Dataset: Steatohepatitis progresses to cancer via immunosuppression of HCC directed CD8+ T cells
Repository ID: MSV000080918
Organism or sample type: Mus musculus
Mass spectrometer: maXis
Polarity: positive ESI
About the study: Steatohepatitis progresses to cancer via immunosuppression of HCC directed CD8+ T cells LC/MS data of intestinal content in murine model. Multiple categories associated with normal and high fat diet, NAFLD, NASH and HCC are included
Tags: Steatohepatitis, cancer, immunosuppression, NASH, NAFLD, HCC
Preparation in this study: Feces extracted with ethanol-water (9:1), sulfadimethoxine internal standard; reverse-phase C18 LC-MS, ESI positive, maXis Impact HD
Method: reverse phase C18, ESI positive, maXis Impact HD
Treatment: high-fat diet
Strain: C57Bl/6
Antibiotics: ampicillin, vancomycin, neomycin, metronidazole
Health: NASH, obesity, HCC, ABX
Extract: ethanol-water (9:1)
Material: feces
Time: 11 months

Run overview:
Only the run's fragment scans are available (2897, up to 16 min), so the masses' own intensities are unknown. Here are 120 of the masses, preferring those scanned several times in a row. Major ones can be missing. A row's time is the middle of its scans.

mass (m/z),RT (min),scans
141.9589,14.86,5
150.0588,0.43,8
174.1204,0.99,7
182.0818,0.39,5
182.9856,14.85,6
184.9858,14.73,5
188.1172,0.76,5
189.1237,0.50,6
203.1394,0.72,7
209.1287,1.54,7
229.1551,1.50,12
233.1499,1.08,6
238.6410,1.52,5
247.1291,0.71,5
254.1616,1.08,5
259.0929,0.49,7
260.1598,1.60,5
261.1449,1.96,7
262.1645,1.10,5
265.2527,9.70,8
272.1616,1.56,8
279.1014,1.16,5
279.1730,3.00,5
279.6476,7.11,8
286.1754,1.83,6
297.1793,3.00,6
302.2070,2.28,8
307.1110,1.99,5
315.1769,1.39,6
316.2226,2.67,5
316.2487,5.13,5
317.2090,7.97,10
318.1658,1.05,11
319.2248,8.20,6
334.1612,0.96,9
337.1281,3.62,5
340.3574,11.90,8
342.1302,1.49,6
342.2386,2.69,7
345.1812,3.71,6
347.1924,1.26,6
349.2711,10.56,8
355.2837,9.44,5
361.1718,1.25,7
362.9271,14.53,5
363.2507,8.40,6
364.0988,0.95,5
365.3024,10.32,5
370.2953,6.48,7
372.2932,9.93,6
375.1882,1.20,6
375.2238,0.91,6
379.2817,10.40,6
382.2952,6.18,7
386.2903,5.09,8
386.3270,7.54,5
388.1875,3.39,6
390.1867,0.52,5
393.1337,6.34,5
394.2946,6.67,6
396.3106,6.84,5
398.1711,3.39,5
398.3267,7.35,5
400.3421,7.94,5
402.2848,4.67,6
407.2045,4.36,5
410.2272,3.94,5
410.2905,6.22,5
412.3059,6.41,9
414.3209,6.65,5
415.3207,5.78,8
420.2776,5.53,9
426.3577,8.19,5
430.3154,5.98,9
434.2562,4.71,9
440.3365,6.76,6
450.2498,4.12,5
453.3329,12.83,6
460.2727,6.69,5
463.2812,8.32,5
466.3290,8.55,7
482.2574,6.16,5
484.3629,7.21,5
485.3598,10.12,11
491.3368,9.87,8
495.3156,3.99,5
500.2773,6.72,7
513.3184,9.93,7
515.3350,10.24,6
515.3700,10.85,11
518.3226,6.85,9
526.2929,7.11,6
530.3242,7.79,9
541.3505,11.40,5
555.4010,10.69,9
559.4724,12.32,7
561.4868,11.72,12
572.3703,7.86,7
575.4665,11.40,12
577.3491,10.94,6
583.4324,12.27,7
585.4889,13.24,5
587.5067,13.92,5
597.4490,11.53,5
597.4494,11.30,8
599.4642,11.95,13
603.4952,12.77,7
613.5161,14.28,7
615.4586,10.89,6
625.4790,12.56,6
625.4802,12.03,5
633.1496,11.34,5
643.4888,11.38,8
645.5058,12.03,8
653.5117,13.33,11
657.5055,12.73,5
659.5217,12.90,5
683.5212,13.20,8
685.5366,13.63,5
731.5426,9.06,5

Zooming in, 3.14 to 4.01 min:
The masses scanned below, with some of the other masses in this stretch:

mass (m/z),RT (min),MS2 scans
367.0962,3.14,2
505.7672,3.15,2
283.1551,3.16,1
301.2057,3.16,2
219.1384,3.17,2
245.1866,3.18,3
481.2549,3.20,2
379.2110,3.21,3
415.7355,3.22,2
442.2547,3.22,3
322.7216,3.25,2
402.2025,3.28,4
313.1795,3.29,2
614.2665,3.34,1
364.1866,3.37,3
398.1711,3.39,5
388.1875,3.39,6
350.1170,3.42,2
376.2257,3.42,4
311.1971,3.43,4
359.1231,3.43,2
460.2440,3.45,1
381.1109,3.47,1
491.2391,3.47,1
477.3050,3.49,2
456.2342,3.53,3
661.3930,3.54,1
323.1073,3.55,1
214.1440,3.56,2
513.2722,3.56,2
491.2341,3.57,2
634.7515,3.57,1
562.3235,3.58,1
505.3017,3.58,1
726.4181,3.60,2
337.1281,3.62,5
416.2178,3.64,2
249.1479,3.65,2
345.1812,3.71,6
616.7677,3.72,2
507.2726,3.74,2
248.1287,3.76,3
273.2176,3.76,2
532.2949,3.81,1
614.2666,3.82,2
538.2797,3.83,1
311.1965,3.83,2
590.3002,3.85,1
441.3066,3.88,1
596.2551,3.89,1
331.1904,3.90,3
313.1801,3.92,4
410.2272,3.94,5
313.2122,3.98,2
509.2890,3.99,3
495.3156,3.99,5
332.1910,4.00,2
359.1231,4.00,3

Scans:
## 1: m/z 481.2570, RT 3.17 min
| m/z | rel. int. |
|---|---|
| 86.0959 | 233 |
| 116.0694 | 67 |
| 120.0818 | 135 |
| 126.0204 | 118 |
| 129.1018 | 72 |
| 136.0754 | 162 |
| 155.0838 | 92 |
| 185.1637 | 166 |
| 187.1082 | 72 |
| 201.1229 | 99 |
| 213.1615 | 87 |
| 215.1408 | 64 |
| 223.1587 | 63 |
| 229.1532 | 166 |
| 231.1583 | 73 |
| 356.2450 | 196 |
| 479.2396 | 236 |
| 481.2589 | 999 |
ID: By mass alone: 136.0754 C8H10NO+. Often a marker: 136.0754 (tyrosine immonium); isomers are possible. Formula: undetermined. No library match.

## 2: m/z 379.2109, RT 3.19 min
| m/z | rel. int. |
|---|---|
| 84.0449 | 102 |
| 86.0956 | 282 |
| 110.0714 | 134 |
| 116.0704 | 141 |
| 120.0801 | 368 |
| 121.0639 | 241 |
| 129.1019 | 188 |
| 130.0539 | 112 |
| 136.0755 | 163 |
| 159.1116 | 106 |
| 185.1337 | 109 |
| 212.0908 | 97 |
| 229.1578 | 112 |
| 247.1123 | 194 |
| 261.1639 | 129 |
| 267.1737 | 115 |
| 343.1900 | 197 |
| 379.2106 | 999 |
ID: Mass differences fit 2 H2O to 343.1900. By mass alone: 136.0755 C8H10NO+, 129.1019 C6H13N2O+, 116.0704 C5H10NO2+, 110.0714 C5H8N3+. Often a marker: 136.0755 (tyrosine immonium), 110.0714 (histidine immonium); isomers are possible. Formula: undetermined. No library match.

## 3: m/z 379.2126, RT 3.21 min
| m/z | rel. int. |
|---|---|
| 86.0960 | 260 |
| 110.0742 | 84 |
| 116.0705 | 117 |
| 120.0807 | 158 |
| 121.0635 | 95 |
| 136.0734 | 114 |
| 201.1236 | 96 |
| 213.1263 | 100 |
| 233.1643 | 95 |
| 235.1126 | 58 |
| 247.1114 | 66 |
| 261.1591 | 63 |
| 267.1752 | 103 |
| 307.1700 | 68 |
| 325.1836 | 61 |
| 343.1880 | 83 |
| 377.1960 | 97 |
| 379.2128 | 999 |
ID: By mass alone: 120.0807 C8H10N+, 116.0705 C5H10NO2+, 86.0960 C5H12N+. Often a marker: 120.0807 (phenylalanine immonium), 86.0960 (leucine or isoleucine immonium); isomers are possible. Tentative formulas, best first: C22H27N4O2+, score 0.45. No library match.

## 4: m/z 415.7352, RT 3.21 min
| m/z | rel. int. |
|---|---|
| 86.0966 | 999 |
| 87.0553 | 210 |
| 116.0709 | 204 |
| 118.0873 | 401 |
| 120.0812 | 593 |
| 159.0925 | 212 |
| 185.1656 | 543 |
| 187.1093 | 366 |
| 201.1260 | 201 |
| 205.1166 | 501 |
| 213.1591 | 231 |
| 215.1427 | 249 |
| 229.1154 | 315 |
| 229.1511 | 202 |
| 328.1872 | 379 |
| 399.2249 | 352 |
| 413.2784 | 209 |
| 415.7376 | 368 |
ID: By mass alone: 120.0812 C8H10N+, 116.0709 C5H10NO2+, 87.0553 C3H7N2O+, 86.0966 C5H12N+. Often a marker: 120.0812 (phenylalanine immonium), 86.0966 (leucine or isoleucine immonium); isomers are possible. Formula: undetermined. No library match.

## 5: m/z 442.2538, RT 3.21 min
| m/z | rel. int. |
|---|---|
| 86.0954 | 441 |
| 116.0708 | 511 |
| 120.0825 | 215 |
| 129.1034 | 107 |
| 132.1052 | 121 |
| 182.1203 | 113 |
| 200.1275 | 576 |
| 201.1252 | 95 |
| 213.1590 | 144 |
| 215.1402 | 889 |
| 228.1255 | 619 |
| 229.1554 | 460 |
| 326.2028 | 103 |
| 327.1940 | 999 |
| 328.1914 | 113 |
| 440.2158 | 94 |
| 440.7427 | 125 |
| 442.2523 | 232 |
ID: Tentatively COC(=O)CCC(=O)NC(CC(C)C)C(=O)NC(C(=O)N1CCCC1C(=O)O)C(C)C or a related isomer (C21H35N3O7, [M+H]+). Class: Carboxylic acids and derivatives.
Peaks:
116.0708: C5H10NO2+
200.1275: C10H18NO3+
213.1590: C11H21N2O2+
228.1255: C14H16N2O+•
229.1554: C11H21N2O3+
327.1940: C19H25N3O2+•
328.1914: C20H26NO3+
442.2523: C21H36N3O7+ (precursor)
Ranked candidates for C21H35N3O7 [M+H]+:
COC(=O)CCC(=O)NC(CC(C)C)C(=O)NC(C(=O)N1CCCC1C(=O)O)C(C)C 0.11
CC(C)CC(NC(=O)CCCC(=O)O)C(=O)NC(C(=O)N1CCCC1C(=O)O)C(C)C (in silico) 0.03
other 0.86

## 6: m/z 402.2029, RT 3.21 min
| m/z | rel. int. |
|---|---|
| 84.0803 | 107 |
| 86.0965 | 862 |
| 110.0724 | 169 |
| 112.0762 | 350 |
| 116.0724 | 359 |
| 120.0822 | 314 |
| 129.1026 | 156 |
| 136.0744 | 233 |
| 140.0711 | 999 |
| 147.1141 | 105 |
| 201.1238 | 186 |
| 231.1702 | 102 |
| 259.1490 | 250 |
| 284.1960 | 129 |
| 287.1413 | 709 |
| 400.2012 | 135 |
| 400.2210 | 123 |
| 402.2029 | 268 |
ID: Ion C21H28N3O5+, likely [M+H]+ of C21H27N3O5; structure open. This scan alone may not settle the call.
Peaks:
84.0803: C5H10N+
86.0965: C5H12N+
112.0762: C6H10NO+
129.1026: C6H13N2O+
140.0711: C7H10NO2+
201.1238: C9H17N2O3+
231.1702: C11H23N2O3+
259.1490: C20H19+
287.1413: C19H17N3+•
402.2029: C21H28N3O5+ (precursor)

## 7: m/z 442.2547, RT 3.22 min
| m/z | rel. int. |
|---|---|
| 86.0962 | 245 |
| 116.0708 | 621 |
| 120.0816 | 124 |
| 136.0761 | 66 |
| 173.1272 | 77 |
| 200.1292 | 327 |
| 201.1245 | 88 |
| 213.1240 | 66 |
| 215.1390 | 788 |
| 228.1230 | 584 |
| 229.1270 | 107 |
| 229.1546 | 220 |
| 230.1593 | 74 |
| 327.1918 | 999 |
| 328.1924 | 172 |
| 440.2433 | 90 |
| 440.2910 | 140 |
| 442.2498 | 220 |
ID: Tentatively COC(=O)CCC(=O)NC(CC(C)C)C(=O)NC(C(=O)N1CCCC1C(=O)O)C(C)C or a related isomer (C21H35N3O7, [M+H]+). Class: Carboxylic acids and derivatives.
Peaks:
86.0962: C5H12N+
116.0708: C5H10NO2+
120.0816: C8H10N+
136.0761: C8H10NO+
213.1240: C10H17N2O3+
215.1390: C10H19N2O3+
228.1230: C11H18NO4+
229.1546: C11H21N2O3+
327.1918: C16H27N2O5+
442.2498: C21H36N3O7+ (precursor)
Ranked candidates for C21H35N3O7 [M+H]+:
COC(=O)CCC(=O)NC(CC(C)C)C(=O)NC(C(=O)N1CCCC1C(=O)O)C(C)C 0.11
CC(C)CC(NC(=O)CCCC(=O)O)C(=O)NC(C(=O)N1CCCC1C(=O)O)C(C)C (in silico) 0.03
other 0.86

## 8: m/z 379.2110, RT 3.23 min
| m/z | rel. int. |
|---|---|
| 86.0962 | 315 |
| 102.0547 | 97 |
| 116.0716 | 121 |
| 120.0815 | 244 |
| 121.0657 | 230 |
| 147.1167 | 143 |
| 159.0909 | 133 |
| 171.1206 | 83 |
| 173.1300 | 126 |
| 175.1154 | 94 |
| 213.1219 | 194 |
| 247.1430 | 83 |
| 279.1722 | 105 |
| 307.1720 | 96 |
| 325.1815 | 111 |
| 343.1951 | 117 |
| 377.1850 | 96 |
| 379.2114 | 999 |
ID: By mass alone: 147.1167 C11H15+, 102.0547 C4H8NO2+, 86.0962 C5H12N+. Often a marker: 86.0962 (leucine or isoleucine immonium); isomers are possible. Formula: undetermined. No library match.

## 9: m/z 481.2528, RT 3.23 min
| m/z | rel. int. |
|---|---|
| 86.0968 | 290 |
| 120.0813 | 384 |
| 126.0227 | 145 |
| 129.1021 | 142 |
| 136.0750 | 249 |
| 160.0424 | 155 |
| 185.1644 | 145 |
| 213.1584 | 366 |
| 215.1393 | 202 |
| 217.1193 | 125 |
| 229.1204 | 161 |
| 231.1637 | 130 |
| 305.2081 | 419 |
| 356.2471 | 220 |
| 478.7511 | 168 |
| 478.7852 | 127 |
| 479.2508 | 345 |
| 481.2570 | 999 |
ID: By mass alone: 129.1021 C6H13N2O+, 86.0968 C5H12N+. Often a marker: 86.0968 (leucine or isoleucine immonium); isomers are possible. Formula: undetermined. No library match.

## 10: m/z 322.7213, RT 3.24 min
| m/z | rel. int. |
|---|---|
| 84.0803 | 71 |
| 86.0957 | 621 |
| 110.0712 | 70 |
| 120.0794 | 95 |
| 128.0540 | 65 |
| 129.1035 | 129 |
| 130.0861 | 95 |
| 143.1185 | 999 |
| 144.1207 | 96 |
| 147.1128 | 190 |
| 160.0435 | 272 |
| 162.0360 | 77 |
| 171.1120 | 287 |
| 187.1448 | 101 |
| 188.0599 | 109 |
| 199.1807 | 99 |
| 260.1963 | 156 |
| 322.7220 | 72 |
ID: By mass alone: 110.0712 C5H8N3+. Formula: undetermined. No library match.

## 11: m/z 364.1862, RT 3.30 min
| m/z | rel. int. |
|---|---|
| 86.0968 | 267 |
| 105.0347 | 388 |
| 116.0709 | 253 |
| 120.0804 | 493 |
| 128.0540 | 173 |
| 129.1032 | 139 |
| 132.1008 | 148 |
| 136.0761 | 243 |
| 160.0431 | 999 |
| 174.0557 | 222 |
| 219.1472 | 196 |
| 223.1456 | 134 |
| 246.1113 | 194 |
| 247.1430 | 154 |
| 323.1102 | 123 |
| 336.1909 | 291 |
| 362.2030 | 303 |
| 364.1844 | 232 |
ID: Best ion formula, uncertain: C18H26N3O5+. This scan alone may not settle the call.

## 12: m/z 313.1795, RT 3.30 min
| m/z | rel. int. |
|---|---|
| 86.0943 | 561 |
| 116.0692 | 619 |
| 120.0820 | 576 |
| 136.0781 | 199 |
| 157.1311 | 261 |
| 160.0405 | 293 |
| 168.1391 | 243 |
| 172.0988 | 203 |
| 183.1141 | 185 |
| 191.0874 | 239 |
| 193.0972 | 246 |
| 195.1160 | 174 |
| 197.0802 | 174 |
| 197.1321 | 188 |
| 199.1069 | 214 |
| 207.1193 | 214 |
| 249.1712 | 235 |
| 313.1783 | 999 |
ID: Formula: undetermined. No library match.

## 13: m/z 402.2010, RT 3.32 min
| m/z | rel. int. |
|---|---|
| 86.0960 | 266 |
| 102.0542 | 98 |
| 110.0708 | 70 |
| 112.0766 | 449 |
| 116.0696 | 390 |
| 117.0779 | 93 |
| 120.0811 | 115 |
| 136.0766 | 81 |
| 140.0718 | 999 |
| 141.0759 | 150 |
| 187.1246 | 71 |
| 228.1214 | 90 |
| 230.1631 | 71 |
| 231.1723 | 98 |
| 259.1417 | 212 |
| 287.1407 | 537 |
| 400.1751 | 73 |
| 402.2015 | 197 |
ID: Best ion formula, uncertain: C21H28N3O5+. This scan alone may not settle the call.

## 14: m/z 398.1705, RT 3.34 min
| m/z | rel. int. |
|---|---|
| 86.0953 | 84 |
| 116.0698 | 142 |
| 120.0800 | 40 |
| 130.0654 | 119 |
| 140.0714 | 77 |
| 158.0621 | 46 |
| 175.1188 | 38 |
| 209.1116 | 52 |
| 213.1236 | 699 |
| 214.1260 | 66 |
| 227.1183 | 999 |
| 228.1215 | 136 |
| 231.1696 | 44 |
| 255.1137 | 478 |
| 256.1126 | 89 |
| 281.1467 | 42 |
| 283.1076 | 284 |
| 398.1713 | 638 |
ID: Ion C21H24N3O5+, likely [M+H]+ of C21H23N3O5; structure open.
Peaks:
116.0698: C5H10NO2+
120.0800: C8H10N+
130.0654: C9H8N+
140.0714: C7H10NO2+
213.1236: C10H17N2O3+
227.1183: C14H15N2O+
255.1137: C15H15N2O2+
256.1126: C19H14N+
283.1076: C16H15N2O3+
398.1713: C21H24N3O5+ (precursor)
Ranked candidates for C21H23N3O5 [M+H]+:
O=C(Cc1c[nH]c2ccccc12)C(=O)N1CCCC1C(=O)N1CCCC1C(=O)O (in silico) 0.21
other 0.79

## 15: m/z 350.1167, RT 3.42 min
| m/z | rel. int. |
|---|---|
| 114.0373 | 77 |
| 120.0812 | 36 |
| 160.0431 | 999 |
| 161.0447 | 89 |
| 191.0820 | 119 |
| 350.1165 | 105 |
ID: Ion C16H20N3O4S+, likely [M+H]+ of C16H19N3O4S; structure open.
Peaks:
114.0373: C5H8NS+
160.0431: C6H10NO2S+
191.0820: C10H11N2O2+
350.1165: C16H20N3O4S+ (precursor)

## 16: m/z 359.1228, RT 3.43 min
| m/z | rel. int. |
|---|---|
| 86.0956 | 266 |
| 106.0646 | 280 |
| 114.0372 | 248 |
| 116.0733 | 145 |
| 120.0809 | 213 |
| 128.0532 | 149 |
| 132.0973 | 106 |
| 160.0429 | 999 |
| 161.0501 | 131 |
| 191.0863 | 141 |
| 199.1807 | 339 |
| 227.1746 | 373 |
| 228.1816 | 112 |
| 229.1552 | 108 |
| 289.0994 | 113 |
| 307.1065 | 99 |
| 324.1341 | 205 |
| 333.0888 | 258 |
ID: By mass alone: 120.0809 C8H10N+. Often a marker: 120.0809 (phenylalanine immonium); isomers are possible. Formula: undetermined. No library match.

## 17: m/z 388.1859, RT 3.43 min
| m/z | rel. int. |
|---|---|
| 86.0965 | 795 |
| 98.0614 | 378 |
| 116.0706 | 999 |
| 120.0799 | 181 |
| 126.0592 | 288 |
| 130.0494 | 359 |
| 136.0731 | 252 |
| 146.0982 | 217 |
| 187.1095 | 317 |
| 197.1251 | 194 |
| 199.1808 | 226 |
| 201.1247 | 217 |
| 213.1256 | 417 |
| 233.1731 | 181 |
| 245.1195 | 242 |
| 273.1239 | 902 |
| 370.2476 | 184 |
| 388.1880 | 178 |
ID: Ion C20H26N3O5+, likely [M+H]+ of C20H25N3O5; structure open. Class: Carboxylic acids and derivatives. This scan alone may not settle the call.
Peaks:
86.0965: C5H12N+
116.0706: C5H10NO2+
120.0799: C8H10N+
130.0494: C5H8NO3+
187.1095: C11H13N3+•
213.1256: C13H15N3+•
245.1195: C18H15N+•
273.1239: C15H17N2O3+
388.1880: C20H26N3O5+ (precursor)
Ranked candidates for C20H25N3O5 [M+H]+:
O=CN1CCCC1C(=O)NC(Cc1ccccc1)C(=O)N1CCCC1C(=O)O (in silico) 0.16
other 0.84

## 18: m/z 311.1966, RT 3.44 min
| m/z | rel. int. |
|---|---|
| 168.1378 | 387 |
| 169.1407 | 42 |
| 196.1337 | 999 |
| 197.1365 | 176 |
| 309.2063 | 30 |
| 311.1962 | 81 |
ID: Ion C16H27N2O4+, likely [M+H]+ of C16H26N2O4; structure open.
Peaks:
168.1378: C10H18NO+
196.1337: C11H18NO2+
311.1962: C16H27N2O4+ (precursor)
Ranked candidates for C16H26N2O4 [M+H]+:
CC(C)(C)CC(=O)N1CCCC1C(=O)N1CCC(C(=O)O)C1 0.13
CCCCCC(=O)N1CCCC1C(=O)N1CCCC1C(=O)O (in silico) 0.06
other 0.81

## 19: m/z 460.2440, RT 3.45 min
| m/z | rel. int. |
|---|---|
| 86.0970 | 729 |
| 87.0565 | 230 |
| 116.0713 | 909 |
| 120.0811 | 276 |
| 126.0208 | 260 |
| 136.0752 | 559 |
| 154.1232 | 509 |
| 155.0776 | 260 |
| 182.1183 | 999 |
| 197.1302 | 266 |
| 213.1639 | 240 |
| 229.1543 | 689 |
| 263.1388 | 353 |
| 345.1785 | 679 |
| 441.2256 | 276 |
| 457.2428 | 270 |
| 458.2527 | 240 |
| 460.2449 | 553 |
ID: Best ion formula, uncertain: C24H34N3O6+. Another ion of the same compound would help confirm this.
Peaks:
86.0970: C5H12N+
116.0713: C5H10NO2+
120.0811: C8H10N+
136.0752: C8H10NO+
154.1232: C9H16NO+
182.1183: C10H16NO2+
213.1639: C16H21+
229.1543: C11H21N2O3+
263.1388: C14H19N2O3+
441.2256: C24H31N3O5+•
460.2449: C24H34N3O6+ (precursor)

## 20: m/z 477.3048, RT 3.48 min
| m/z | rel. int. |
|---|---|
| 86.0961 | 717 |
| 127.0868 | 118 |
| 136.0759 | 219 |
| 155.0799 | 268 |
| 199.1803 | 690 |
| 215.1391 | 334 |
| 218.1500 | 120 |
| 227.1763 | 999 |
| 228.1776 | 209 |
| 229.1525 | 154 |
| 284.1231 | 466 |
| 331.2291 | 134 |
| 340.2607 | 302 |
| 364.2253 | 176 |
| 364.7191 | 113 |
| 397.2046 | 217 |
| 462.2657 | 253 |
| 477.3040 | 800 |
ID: By mass alone: 136.0759 C8H10NO+, 127.0868 C6H11N2O+, 86.0961 C5H12N+. Often a marker: 136.0759 (tyrosine immonium), 86.0961 (leucine or isoleucine immonium); isomers are possible. Formula: undetermined. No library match.

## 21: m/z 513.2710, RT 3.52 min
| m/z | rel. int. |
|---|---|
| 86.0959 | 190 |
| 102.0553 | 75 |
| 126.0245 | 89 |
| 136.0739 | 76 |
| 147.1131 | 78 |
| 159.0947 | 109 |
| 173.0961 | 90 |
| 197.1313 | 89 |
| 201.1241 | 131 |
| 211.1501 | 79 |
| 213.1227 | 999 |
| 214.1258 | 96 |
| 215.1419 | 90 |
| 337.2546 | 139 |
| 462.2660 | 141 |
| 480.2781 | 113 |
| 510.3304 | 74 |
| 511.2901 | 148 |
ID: By mass alone: 147.1131 C6H15N2O2+, 102.0553 C4H8NO2+. Formula: undetermined. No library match.

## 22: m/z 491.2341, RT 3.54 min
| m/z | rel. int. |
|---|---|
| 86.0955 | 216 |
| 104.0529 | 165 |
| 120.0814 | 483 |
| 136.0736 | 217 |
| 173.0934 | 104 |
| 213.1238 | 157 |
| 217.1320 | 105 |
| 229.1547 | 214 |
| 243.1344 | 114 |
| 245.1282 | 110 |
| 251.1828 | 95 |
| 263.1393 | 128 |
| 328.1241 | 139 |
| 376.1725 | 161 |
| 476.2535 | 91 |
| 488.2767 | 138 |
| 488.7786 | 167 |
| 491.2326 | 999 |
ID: Formula: undetermined. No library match.

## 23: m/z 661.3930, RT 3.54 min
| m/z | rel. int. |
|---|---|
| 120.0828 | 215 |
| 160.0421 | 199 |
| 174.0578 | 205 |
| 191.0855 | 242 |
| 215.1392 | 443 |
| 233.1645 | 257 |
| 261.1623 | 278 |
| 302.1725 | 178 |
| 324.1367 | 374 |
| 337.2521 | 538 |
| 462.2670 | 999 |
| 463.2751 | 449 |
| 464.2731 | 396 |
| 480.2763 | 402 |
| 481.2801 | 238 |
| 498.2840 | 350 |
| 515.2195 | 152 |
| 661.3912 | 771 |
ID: Ion C33H53N6O8+, likely [M+H]+ of C33H52N6O8; structure open. Class: Polypeptides. This scan alone may not settle the call.
Peaks:
191.0855: C15H11+
215.1392: C10H19N2O3+
233.1645: C14H21N2O+
337.2521: C24H33O+
463.2751: C20H39N4O8+
464.2731: C22H36N6O5+•
661.3912: C33H53N6O8+ (precursor)
Ranked candidates for C33H52N6O8 [M+H]+:
CC(C)CC(NC(=O)C(N)Cc1ccccc1)C(=O)NC(C(=O)NC(CO)C(=O)N1CCCC1C(=O)NC(C(=O)O)C(C)C)C(C)C (in silico) 0.07
CCC(C)C(NC(=O)C(N)Cc1ccccc1)C(=O)NC(C(=O)NC(CO)C(=O)N1CCCC1C(=O)NC(C(=O)O)C(C)C)C(C)C (in silico) 0.04
other 0.89

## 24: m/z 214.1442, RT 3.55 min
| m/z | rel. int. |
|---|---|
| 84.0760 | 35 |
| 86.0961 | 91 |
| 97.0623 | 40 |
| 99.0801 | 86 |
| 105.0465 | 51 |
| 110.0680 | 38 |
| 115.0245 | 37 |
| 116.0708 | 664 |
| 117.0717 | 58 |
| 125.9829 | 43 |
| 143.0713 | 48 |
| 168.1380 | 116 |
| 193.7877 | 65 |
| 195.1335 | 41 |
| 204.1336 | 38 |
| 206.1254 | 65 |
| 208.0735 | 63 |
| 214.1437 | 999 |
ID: Ion C11H20NO3+, likely [M+H]+ of C11H19NO3; structure open. Class: Carboxylic acids and derivatives.
Peaks:
86.0961: C5H12N+
99.0801: C6H11O+
116.0708: C5H10NO2+ (loss of C6H10O)
168.1380: C10H18NO+ (loss of CH2O2)
214.1437: C11H20NO3+ (precursor)

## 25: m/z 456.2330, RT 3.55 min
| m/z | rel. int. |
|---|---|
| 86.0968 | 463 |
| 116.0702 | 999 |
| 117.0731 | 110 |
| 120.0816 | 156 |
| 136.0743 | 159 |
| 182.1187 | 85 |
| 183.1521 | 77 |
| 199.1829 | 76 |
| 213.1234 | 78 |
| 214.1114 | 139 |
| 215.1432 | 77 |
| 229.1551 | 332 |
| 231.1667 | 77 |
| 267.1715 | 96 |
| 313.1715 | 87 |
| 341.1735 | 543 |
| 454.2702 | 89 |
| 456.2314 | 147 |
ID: By mass alone: 116.0702 C5H10NO2+, 86.0968 C5H12N+. Often a marker: 86.0968 (leucine or isoleucine immonium); isomers are possible. Formula: undetermined. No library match.

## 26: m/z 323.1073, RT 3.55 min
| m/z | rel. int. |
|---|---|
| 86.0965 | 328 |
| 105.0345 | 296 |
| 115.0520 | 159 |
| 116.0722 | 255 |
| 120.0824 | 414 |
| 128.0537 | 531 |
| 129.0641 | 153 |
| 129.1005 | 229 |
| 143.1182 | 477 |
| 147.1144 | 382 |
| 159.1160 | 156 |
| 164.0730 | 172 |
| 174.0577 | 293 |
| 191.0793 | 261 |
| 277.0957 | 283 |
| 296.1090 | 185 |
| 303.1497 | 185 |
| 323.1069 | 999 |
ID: By mass alone: 143.1182 C7H15N2O+, 86.0965 C5H12N+. Often a marker: 86.0965 (leucine or isoleucine immonium); isomers are possible. Formula: undetermined. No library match.

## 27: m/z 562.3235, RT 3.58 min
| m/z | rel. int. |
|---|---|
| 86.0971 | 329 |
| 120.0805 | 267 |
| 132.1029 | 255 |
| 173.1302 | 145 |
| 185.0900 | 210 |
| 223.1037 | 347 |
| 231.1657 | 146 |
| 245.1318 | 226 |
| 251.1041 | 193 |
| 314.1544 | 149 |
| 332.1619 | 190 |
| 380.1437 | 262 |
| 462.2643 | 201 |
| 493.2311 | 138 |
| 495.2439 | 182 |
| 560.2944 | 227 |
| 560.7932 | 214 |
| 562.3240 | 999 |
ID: The ion is C28H44N5O7+. This scan alone may not settle the call.

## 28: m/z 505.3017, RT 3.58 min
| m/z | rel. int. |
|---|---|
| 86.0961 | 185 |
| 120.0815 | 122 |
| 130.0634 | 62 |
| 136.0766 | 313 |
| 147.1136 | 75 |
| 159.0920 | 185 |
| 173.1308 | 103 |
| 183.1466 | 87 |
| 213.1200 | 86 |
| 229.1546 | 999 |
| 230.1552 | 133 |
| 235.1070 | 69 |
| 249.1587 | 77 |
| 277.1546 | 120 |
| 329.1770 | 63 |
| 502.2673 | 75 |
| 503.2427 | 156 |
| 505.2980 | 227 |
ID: Best ion formula, uncertain: C26H41N4O6+.
Peaks:
86.0961: C5H12N+
120.0815: C8H10N+
136.0766: C8H10NO+
147.1136: C6H15N2O2+
159.0920: C10H11N2+
213.1200: C5H17N4O5+
229.1546: C11H21N2O3+
235.1070: C12H15N2O3+
277.1546: C15H21N2O3+
505.2980: C26H41N4O6+ (precursor)

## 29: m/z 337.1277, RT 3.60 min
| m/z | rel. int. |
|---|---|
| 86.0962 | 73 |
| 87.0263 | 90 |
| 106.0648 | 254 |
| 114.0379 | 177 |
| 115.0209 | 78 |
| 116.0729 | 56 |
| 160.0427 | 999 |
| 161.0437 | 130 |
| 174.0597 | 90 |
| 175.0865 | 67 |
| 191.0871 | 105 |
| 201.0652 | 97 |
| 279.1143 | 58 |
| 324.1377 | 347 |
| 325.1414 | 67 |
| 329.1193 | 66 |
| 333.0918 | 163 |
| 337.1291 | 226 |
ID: By mass alone: 106.0648 C7H8N+, 86.0962 C5H12N+. Formula: undetermined. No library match.

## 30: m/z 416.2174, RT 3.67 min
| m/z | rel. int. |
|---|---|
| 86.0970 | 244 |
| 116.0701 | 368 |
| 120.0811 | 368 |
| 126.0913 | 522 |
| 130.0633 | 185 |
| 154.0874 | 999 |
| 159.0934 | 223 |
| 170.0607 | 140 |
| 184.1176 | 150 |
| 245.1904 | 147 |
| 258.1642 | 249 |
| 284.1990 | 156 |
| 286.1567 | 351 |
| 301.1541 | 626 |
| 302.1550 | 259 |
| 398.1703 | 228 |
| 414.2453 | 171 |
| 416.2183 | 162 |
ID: Ion C22H30N3O5+, likely [M+H]+ of C22H29N3O5; structure open.
Peaks:
86.0970: C5H12N+
116.0701: C5H10NO2+
120.0811: C8H10N+
126.0913: C7H12NO+
170.0607: C11H8NO+
245.1904: C17H25O+
286.1567: C18H22O3+•
301.1541: C17H21N2O3+
416.2183: C22H30N3O5+ (precursor)
Ranked candidates for C22H29N3O5 [M+H]+:
CCC(=O)N1CCCC1C(=O)NC(Cc1ccccc1)C(=O)N1CCCC1C(=O)O (in silico) 0.12
other 0.88

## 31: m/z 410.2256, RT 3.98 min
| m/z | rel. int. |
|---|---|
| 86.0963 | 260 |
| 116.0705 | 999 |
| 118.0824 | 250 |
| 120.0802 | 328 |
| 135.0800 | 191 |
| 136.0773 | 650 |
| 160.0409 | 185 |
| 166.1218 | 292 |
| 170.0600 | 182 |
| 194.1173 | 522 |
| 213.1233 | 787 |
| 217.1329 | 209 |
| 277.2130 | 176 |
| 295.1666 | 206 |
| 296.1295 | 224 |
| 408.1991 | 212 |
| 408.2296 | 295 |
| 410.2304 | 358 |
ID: By mass alone: 116.0705 C5H10NO2+, 86.0963 C5H12N+. Often a marker: 86.0963 (leucine or isoleucine immonium); isomers are possible. Formula: undetermined. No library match.

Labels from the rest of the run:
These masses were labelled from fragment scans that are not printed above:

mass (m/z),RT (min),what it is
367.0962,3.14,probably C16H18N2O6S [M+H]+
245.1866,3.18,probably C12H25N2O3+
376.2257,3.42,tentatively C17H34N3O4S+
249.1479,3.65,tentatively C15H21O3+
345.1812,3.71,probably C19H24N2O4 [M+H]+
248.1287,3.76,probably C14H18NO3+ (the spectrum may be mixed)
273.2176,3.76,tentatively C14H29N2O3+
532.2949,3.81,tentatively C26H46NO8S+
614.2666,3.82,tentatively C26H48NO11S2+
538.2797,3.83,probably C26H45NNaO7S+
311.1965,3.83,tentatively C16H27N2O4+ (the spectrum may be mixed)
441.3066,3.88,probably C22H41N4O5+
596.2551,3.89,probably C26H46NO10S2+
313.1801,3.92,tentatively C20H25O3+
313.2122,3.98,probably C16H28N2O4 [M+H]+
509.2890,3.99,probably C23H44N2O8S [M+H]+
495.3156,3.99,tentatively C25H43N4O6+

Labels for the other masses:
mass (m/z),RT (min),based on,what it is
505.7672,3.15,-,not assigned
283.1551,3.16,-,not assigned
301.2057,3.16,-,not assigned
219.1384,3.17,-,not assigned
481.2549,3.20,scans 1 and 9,not assigned
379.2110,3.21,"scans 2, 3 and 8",not assigned
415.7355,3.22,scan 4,not assigned
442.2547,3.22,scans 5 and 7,"tentatively COC(=O)CCC(=O)NC(CC(C)C)C(=O)NC(C(=O)N1CCCC1C(=O)O)C(C)C or an isomer, C21H35N3O7 [M+H]+"
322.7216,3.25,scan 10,not assigned
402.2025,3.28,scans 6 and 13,probably C21H27N3O5 [M+H]+
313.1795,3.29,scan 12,not assigned
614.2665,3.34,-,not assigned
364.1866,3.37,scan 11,tentatively C18H26N3O5+
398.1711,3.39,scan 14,probably C21H23N3O5 [M+H]+
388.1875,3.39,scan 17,probably C20H25N3O5 [M+H]+
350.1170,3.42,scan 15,probably C16H19N3O4S [M+H]+
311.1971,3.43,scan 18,probably C16H26N2O4 [M+H]+
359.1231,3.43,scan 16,not assigned
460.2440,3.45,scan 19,tentatively C24H34N3O6+
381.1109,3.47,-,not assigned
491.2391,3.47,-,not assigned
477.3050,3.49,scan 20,not assigned
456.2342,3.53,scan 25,not assigned
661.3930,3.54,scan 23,probably C33H52N6O8 [M+H]+
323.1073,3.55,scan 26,not assigned
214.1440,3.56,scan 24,probably C11H19NO3 [M+H]+
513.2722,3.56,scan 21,not assigned
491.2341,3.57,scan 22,not assigned
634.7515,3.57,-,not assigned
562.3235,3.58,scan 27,probably C28H44N5O7+
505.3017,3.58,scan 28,tentatively C26H41N4O6+
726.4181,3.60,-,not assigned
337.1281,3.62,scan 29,not assigned
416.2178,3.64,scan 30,probably C22H29N3O5 [M+H]+
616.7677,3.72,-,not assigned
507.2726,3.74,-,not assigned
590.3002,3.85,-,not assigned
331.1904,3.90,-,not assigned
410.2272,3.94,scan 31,not assigned
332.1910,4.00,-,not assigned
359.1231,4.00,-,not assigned